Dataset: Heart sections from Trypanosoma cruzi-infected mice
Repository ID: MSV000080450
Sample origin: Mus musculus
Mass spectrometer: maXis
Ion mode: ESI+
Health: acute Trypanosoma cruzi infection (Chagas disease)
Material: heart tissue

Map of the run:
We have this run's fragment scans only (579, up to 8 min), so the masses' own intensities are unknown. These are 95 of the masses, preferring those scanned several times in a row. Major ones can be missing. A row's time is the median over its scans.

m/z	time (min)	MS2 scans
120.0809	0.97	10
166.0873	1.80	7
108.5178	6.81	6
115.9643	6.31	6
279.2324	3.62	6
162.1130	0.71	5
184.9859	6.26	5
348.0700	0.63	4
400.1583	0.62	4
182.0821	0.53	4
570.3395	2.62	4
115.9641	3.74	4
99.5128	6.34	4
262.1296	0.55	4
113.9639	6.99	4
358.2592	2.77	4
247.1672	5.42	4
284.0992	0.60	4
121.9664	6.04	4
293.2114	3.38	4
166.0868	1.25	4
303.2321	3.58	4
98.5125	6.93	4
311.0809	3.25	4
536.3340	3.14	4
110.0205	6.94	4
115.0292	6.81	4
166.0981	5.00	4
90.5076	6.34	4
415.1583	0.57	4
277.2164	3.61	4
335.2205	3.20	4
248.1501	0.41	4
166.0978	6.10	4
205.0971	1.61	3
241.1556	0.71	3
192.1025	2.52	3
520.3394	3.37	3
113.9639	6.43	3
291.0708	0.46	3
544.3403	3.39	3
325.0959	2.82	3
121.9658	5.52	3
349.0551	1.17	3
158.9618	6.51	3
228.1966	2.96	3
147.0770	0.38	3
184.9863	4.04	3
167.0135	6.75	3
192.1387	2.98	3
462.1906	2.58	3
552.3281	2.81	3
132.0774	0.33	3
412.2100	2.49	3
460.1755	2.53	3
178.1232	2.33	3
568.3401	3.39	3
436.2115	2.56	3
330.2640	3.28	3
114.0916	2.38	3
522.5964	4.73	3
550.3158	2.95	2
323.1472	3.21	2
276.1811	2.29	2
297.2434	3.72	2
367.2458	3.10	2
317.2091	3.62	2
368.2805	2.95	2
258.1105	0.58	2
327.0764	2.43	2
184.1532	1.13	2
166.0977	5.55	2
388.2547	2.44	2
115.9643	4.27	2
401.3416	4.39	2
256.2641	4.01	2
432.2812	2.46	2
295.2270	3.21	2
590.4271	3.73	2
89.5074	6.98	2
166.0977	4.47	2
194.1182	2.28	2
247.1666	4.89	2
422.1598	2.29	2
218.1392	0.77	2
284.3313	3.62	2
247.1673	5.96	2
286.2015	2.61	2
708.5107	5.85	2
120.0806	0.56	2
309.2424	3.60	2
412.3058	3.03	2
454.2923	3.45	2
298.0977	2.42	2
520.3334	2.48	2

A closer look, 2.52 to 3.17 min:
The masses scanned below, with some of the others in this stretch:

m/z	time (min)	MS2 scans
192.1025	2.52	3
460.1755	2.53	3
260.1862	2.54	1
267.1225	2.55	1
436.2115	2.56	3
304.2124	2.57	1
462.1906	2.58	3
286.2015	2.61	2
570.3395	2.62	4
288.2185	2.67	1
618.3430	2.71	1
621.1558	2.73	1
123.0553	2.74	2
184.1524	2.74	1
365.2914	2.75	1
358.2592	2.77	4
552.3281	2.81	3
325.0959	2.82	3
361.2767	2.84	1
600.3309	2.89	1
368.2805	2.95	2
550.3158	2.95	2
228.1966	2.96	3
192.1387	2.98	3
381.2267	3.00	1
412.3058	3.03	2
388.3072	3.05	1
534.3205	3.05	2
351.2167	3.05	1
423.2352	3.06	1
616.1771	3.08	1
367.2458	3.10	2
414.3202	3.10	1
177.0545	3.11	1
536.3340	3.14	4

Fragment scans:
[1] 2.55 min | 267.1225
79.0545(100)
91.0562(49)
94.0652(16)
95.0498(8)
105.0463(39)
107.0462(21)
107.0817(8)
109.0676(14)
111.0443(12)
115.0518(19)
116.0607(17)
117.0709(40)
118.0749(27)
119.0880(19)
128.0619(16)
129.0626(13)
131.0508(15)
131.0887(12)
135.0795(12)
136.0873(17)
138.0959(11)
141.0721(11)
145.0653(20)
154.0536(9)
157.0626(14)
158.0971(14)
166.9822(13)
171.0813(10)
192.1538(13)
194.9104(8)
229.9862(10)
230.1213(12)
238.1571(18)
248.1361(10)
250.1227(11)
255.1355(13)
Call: Ion formula probably C14H19O5+. Much of the strong signal is not assigned to this ion.

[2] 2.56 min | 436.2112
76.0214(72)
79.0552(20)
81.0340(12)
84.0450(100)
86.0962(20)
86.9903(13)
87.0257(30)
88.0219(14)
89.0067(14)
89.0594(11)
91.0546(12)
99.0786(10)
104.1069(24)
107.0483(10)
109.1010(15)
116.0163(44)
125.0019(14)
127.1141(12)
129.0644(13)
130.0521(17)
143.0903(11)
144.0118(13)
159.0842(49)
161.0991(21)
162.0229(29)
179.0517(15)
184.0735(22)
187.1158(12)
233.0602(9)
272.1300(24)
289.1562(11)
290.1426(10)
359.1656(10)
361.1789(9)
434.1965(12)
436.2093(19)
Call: Ion C18H34N3O7S+, likely [M+H]+ of C18H33N3O7S; structure open.
Possible structures for C18H33N3O7S [M+H]+ (probability):
NC(CCC(=O)NC(CSCCCCCCCCO)C(=O)NCC(=O)O)C(=O)O (in silico), p=0.06
CCCCCC(CCO)SCC(NC(=O)CCC(N)C(=O)O)C(=O)NCC(=O)O (in silico), p=0.05
Glutamyl-S-(C8H17O)-cysteinylglycine, CCCCCCCC(O)SCC(NC(=O)CCC(N)C(=O)O)C(=O)NCC(=O)O, p=0.03
none of these, p=0.86
Annotated peaks:
76.0214 C2H6NS+
79.0552 C6H7+
81.0340 C5H5O+
84.0450 C4H6NO+
86.0962 C5H12N+
86.9903 C3H3OS+
87.0257 C4H7S+
88.0219 C3H6NS+
89.0067 C3H5OS+
89.0594 C4H9O2+
91.0546 C7H7+
104.1069 C5H14NO+
107.0483 C7H7O+
109.1010 C8H13+
116.0163 C4H6NOS+
129.0644 C5H9N2O2+
143.0903 C8H15S+
144.0118 C5H6NO2S+
159.0842 C8H15OS+
161.0991 C8H17OS+
162.0229 C5H8NO3S+
179.0517 C10H11OS+
187.1158 C10H19OS+
290.1426 C13H24NO4S+
359.1656 C16H27N2O5S+ (C2H7NO2 lost)
361.1789 C16H29N2O5S+ (C2H5NO2 lost)
436.2093 precursor

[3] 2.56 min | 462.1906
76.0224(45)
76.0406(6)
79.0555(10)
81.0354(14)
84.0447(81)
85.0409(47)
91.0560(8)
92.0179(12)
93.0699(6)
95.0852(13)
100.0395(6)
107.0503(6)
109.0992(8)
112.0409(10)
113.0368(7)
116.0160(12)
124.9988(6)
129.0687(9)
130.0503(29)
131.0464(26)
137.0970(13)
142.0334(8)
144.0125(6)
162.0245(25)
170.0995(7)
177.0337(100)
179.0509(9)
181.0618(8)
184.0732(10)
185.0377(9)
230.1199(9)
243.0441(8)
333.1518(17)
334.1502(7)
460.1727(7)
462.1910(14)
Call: Ion C19H32N3O8S+, likely [M+H]+ of C19H31N3O8S; structure open. Class: Carboxylic acids and derivatives.
Possible structures for C19H31N3O8S [M+H]+ (probability):
CCCCCC1OC(=O)CC1SCC(NC(=O)CCC(N)C(=O)O)C(=O)NCC(=O)O (in silico), p=0.08
CCCCC=CC(CC(=O)O)SCC(NC(=O)CCC(N)C(=O)O)C(=O)NCC(=O)O (in silico), p=0.03
none of these, p=0.89
Annotated peaks:
76.0224 C2H6NS+
76.0406 C2H6NO2+
79.0555 C6H7+
84.0447 C4H6NO+
85.0409 C3H5N2O+
91.0560 C4H11S+
92.0179 C2H6NOS+
93.0699 C7H9+
95.0852 C7H11+
100.0395 C4H6NO2+
107.0503 C7H7O+
112.0409 C5H6NO2+
116.0160 C4H6NOS+
124.9988 C4HN2O3+
129.0687 C10H9+
130.0503 C5H8NO3+
131.0464 C4H7N2O3+
137.0970 C9H13O+
170.0995 C9H16NS+
181.0618 C8H9N2O3+
462.1910 precursor

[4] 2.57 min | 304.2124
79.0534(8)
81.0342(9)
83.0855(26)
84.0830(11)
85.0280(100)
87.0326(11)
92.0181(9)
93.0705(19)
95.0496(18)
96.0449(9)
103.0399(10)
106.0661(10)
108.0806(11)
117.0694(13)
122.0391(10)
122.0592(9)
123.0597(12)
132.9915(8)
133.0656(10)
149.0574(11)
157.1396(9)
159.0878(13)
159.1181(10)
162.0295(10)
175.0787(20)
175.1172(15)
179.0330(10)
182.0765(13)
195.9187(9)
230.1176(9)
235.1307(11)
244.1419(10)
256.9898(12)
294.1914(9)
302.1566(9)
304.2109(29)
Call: Tentatively the lipid CAR 8:0;O (C15H29NO5, [M+H]+). A better scan would help confirm this.
Annotated peaks:
79.0534 C6H7+
81.0342 C5H5O+
83.0855 C6H11+
85.0280 C4H5O2+
93.0705 C7H9+
95.0496 C6H7O+
96.0449 C5H6NO+
103.0399 C4H7O3+
106.0661 C7H8N+
108.0806 C7H10N+
117.0694 C9H9+
122.0592 C7H8NO+
133.0656 C9H9O+
159.1181 C12H15+
304.2109 precursor

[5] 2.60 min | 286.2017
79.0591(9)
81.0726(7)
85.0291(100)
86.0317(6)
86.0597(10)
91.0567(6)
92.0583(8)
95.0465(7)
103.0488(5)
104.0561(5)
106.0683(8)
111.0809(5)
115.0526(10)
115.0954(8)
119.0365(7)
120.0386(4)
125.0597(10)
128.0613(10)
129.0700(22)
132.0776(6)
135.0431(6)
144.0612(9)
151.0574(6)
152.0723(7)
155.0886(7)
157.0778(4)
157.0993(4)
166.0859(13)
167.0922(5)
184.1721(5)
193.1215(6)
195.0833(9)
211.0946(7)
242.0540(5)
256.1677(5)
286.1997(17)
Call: Ion formula probably C15H28NO4+.
Annotated peaks:
85.0291 C4H5O2+
86.0597 C4H8NO+
111.0809 C7H11O+
125.0597 C7H9O2+
129.0700 C10H9+
135.0431 C8H7O2+
152.0723 C8H10NO2+
193.1215 C12H17O2+
286.1997 precursor

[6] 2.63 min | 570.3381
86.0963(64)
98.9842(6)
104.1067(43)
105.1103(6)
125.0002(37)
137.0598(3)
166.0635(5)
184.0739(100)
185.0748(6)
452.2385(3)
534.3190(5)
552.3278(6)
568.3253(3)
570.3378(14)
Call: Ranked ion formulas (unconfirmed): C31H49NNaO7+ 0.12. Small ions: 104.1067 C5H14NO+, 86.0963 C5H12N+.

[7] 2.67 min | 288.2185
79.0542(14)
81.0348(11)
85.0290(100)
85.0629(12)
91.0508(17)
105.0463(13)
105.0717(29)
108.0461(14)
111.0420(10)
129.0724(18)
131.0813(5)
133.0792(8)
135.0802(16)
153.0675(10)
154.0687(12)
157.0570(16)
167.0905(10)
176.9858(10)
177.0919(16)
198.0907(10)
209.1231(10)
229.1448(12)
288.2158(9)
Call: Ion formula probably C15H30NO4+.

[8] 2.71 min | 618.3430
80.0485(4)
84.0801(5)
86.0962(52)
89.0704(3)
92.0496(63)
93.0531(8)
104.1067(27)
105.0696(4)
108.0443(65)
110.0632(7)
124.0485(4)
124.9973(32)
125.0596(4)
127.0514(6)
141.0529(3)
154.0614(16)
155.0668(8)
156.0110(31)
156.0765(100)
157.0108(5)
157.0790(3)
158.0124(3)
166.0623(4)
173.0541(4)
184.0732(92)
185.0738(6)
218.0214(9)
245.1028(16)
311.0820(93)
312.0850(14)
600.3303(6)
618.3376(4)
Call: Composition C30H53NO10P+; not identified further.
Annotated peaks:
84.0801 C5H10N+
86.0962 C5H12N+
92.0496 C6H6N+
104.1067 C5H14NO+
105.0696 C8H9+
108.0443 C6H6NO+
127.0514 C3H12O3P+
154.0614 C4H13NO3P+
166.0623 C5H13NO3P+
184.0732 C5H15NO4P+
218.0214 C7H9NO5P+
245.1028 C11H17O6+
311.0820 C18H16O3P+
600.3303 C30H51NO9P+ (H2O lost)
618.3376 precursor

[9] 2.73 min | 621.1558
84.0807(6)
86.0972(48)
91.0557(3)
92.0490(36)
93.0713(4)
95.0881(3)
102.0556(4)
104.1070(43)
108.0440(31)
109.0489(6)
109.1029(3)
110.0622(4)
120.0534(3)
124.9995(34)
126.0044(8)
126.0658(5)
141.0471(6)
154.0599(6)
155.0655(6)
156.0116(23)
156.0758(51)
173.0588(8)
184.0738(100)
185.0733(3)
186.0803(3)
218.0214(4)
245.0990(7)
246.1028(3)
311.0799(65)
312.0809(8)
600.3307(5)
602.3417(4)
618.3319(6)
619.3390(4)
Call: Possibly a dimer of the ion at 311.0799. Small ions: 104.1070 C5H14NO+, 86.0972 C5H12N+, 84.0807 C5H10N+.

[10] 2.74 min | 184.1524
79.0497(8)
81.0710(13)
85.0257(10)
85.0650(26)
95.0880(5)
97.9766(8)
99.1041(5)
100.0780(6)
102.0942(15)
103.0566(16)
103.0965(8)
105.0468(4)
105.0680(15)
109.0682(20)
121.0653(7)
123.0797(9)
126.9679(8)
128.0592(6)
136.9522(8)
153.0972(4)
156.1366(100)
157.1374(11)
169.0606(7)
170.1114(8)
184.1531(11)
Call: Likely inorganic or metal-containing ion. A better scan would help confirm this.

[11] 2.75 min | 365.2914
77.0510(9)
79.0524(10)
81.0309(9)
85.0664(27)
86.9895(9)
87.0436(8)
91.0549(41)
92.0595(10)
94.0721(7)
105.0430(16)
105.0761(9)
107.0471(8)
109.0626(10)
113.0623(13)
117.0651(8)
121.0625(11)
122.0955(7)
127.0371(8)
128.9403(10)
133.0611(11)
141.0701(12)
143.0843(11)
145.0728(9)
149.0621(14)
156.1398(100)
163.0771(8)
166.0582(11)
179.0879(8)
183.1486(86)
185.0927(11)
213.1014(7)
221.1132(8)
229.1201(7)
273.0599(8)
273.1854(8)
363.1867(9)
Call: Composition C20H37N4O2+; not identified further. A better scan would help confirm this.
Annotated peaks:
85.0664 C5H9O+
87.0436 C4H7O2+
91.0549 C7H7+
117.0651 C4H9N2O2+
122.0955 C8H12N+
141.0701 C11H9+
143.0843 C11H11+
145.0728 C4H9N4O2+
156.1398 C9H18NO+
163.0771 C10H11O2+
183.1486 C10H19N2O+

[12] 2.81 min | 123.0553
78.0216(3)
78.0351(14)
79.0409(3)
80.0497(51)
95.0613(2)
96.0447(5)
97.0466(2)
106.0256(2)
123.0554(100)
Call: [M+H]+ of C6H6N2O, probably Nicotinamide, NC(=O)c1cccnc1. Class: Pyridines and derivatives.
Possible structures for C6H6N2O [M+H]+ (probability):
Nicotinamide, NC(=O)c1cccnc1, p=0.89
none of these, p=0.11
Annotated peaks:
78.0351 C5H4N+ (CH3NO lost)
80.0497 C5H6N+ (HNCO lost)
96.0447 C5H6NO+ (HCN lost)
123.0554 precursor

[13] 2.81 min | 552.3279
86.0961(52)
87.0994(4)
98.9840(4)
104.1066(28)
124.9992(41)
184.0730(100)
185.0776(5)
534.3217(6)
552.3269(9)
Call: Tentatively the lipid PC 18:1;O (C26H50NO9P, [M+H]+).
Annotated peaks:
86.0961 C5H12N+
104.1066 C5H14NO+
124.9992 C2H6O4P+
184.0730 C5H15NO4P+
534.3217 C26H49NO8P+ (H2O lost)
552.3269 precursor

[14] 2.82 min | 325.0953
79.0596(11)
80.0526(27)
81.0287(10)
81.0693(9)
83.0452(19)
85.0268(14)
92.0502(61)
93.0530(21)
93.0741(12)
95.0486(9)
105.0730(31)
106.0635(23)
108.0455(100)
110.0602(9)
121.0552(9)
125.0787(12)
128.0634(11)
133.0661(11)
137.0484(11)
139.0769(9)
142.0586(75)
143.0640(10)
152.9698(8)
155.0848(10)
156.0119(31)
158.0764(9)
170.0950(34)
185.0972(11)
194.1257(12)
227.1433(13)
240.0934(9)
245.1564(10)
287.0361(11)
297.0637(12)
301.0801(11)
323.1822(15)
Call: Ion formula probably C13H17N4O4S+. Class: Benzene and substituted derivatives.
Possible structures for C13H16N4O4S [M+H]+ (probability):
CCOCn1ccc(NS(=O)(=O)c2ccc(N)cc2)nc1=O, p=0.16
none of these, p=0.84
Annotated peaks:
81.0693 C6H9+
92.0502 C6H6N+
95.0486 C6H7O+
105.0730 C5H13S+
108.0455 C6H6NO+
110.0602 C6H8NO+
133.0661 C9H9O+
139.0769 C8H11O2+
156.0119 C6H6NO2S+
170.0950 C12H12N+
297.0637 C11H13N4O4S+ (C2H4 lost)

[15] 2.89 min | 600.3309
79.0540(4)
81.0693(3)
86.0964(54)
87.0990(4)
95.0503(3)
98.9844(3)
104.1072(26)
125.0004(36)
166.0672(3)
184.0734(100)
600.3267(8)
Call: Ion C30H51NO9P+, likely [M+H]+ of C30H50NO9P; structure open. Class: Glycerophospholipids.
Annotated peaks:
86.0964 C5H12N+
104.1072 C5H14NO+
125.0004 C2H6O4P+
184.0734 C5H15NO4P+
600.3267 precursor

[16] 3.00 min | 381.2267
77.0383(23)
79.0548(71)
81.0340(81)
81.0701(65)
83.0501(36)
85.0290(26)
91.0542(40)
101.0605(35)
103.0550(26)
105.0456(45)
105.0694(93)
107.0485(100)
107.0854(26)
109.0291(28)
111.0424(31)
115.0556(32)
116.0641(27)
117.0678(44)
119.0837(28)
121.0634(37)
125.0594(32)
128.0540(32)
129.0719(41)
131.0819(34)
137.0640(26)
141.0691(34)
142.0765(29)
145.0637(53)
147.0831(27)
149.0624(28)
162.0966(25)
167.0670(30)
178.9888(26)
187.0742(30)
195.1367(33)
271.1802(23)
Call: Ion C21H33O6+, likely [M+H]+ of C21H32O6; structure open.
Annotated peaks:
77.0383 C6H5+
79.0548 C6H7+
81.0340 C5H5O+
81.0701 C6H9+
83.0501 C5H7O+
85.0290 C4H5O2+
91.0542 C7H7+
101.0605 C5H9O2+
103.0550 C8H7+
105.0694 C8H9+
107.0485 C7H7O+
107.0854 C8H11+
109.0291 C6H5O2+
115.0556 C9H7+
121.0634 C8H9O+
125.0594 C7H9O2+
141.0691 C11H9+
145.0637 C10H9O+
187.0742 C12H11O2+
195.1367 C12H19O2+

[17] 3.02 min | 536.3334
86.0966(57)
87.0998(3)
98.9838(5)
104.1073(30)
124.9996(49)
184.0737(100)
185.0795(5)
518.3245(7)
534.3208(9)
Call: Ion C26H51NO8P+, likely [M+H]+ of C26H50NO8P; structure open. Class: Glycerophospholipids.
Annotated peaks:
86.0966 C5H12N+
98.9838 H4O4P+
104.1073 C5H14NO+
124.9996 C2H6O4P+
184.0737 C5H15NO4P+
518.3245 C26H49NO7P+ (H2O lost)

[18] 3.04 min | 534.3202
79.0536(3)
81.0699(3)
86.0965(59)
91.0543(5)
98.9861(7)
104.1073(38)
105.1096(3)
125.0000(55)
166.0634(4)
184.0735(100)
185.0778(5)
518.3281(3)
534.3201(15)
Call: Likely the lipid PC 18:2 (C26H48NO8P, [M+H]+).
Annotated peaks:
86.0965 C5H12N+
91.0543 C7H7+
104.1073 C5H14NO+
125.0000 C2H6O4P+
184.0735 C5H15NO4P+
534.3201 precursor

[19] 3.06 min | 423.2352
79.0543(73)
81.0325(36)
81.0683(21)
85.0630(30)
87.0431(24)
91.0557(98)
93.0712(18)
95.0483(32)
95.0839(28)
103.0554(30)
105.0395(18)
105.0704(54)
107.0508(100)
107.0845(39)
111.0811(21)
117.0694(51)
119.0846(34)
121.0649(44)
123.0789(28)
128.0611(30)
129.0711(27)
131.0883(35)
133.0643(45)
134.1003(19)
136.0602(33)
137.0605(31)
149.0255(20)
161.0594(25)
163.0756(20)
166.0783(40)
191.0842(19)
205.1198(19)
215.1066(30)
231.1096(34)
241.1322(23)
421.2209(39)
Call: Ion formula probably C23H35O7+. Another ion of the same compound would help confirm this.
Annotated peaks:
79.0543 C6H7+
81.0325 C5H5O+
87.0431 C4H7O2+
91.0557 C7H7+
93.0712 C7H9+
95.0483 C6H7O+
103.0554 C8H7+
105.0704 C8H9+
107.0508 C7H7O+
107.0845 C8H11+
111.0811 C7H11O+
117.0694 C9H9+
119.0846 C9H11+
121.0649 C8H9O+
123.0789 C8H11O+
129.0711 C10H9+
133.0643 C9H9O+
137.0605 C8H9O2+
161.0594 C10H9O2+
163.0756 C10H11O2+
191.0842 C15H11+
215.1066 C14H15O2+

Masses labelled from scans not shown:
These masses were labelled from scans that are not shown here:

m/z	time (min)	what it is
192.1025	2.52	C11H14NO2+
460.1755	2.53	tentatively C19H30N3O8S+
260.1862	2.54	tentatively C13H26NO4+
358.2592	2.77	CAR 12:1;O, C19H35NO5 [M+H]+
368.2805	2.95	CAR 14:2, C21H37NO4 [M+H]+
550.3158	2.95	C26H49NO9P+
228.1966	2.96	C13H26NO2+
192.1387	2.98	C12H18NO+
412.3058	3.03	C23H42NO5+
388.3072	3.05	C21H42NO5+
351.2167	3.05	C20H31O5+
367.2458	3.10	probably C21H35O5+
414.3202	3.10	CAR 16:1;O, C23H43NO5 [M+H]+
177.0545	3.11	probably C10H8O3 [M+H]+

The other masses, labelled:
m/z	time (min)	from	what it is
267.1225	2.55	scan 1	tentatively C14H19O5+ (the spectrum may be mixed)
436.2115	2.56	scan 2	probably C18H33N3O7S [M+H]+
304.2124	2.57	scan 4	tentatively CAR 8:0;O, C15H29NO5 [M+H]+
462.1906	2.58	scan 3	probably C19H31N3O8S [M+H]+
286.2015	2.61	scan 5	tentatively C15H28NO4+
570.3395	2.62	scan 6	no label
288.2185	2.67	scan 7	tentatively C15H30NO4+
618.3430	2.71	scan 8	C30H53NO10P+
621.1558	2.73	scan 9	no label
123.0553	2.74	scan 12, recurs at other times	likely Nicotinamide, C6H6N2O [M+H]+ (perhaps background, or a peak's tail)
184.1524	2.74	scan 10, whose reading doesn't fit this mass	no label
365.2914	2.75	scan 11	probably C20H37N4O2+
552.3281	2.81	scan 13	tentatively PC 18:1;O, C26H50NO9P [M+H]+
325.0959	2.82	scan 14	tentatively C13H17N4O4S+
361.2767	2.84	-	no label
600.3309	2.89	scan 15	probably C30H50NO9P [M+H]+
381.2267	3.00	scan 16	probably C21H32O6 [M+H]+
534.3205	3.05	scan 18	likely PC 18:2, C26H48NO8P [M+H]+
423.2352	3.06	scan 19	tentatively C23H35O7+
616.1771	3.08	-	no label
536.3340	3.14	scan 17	probably C26H50NO8P [M+H]+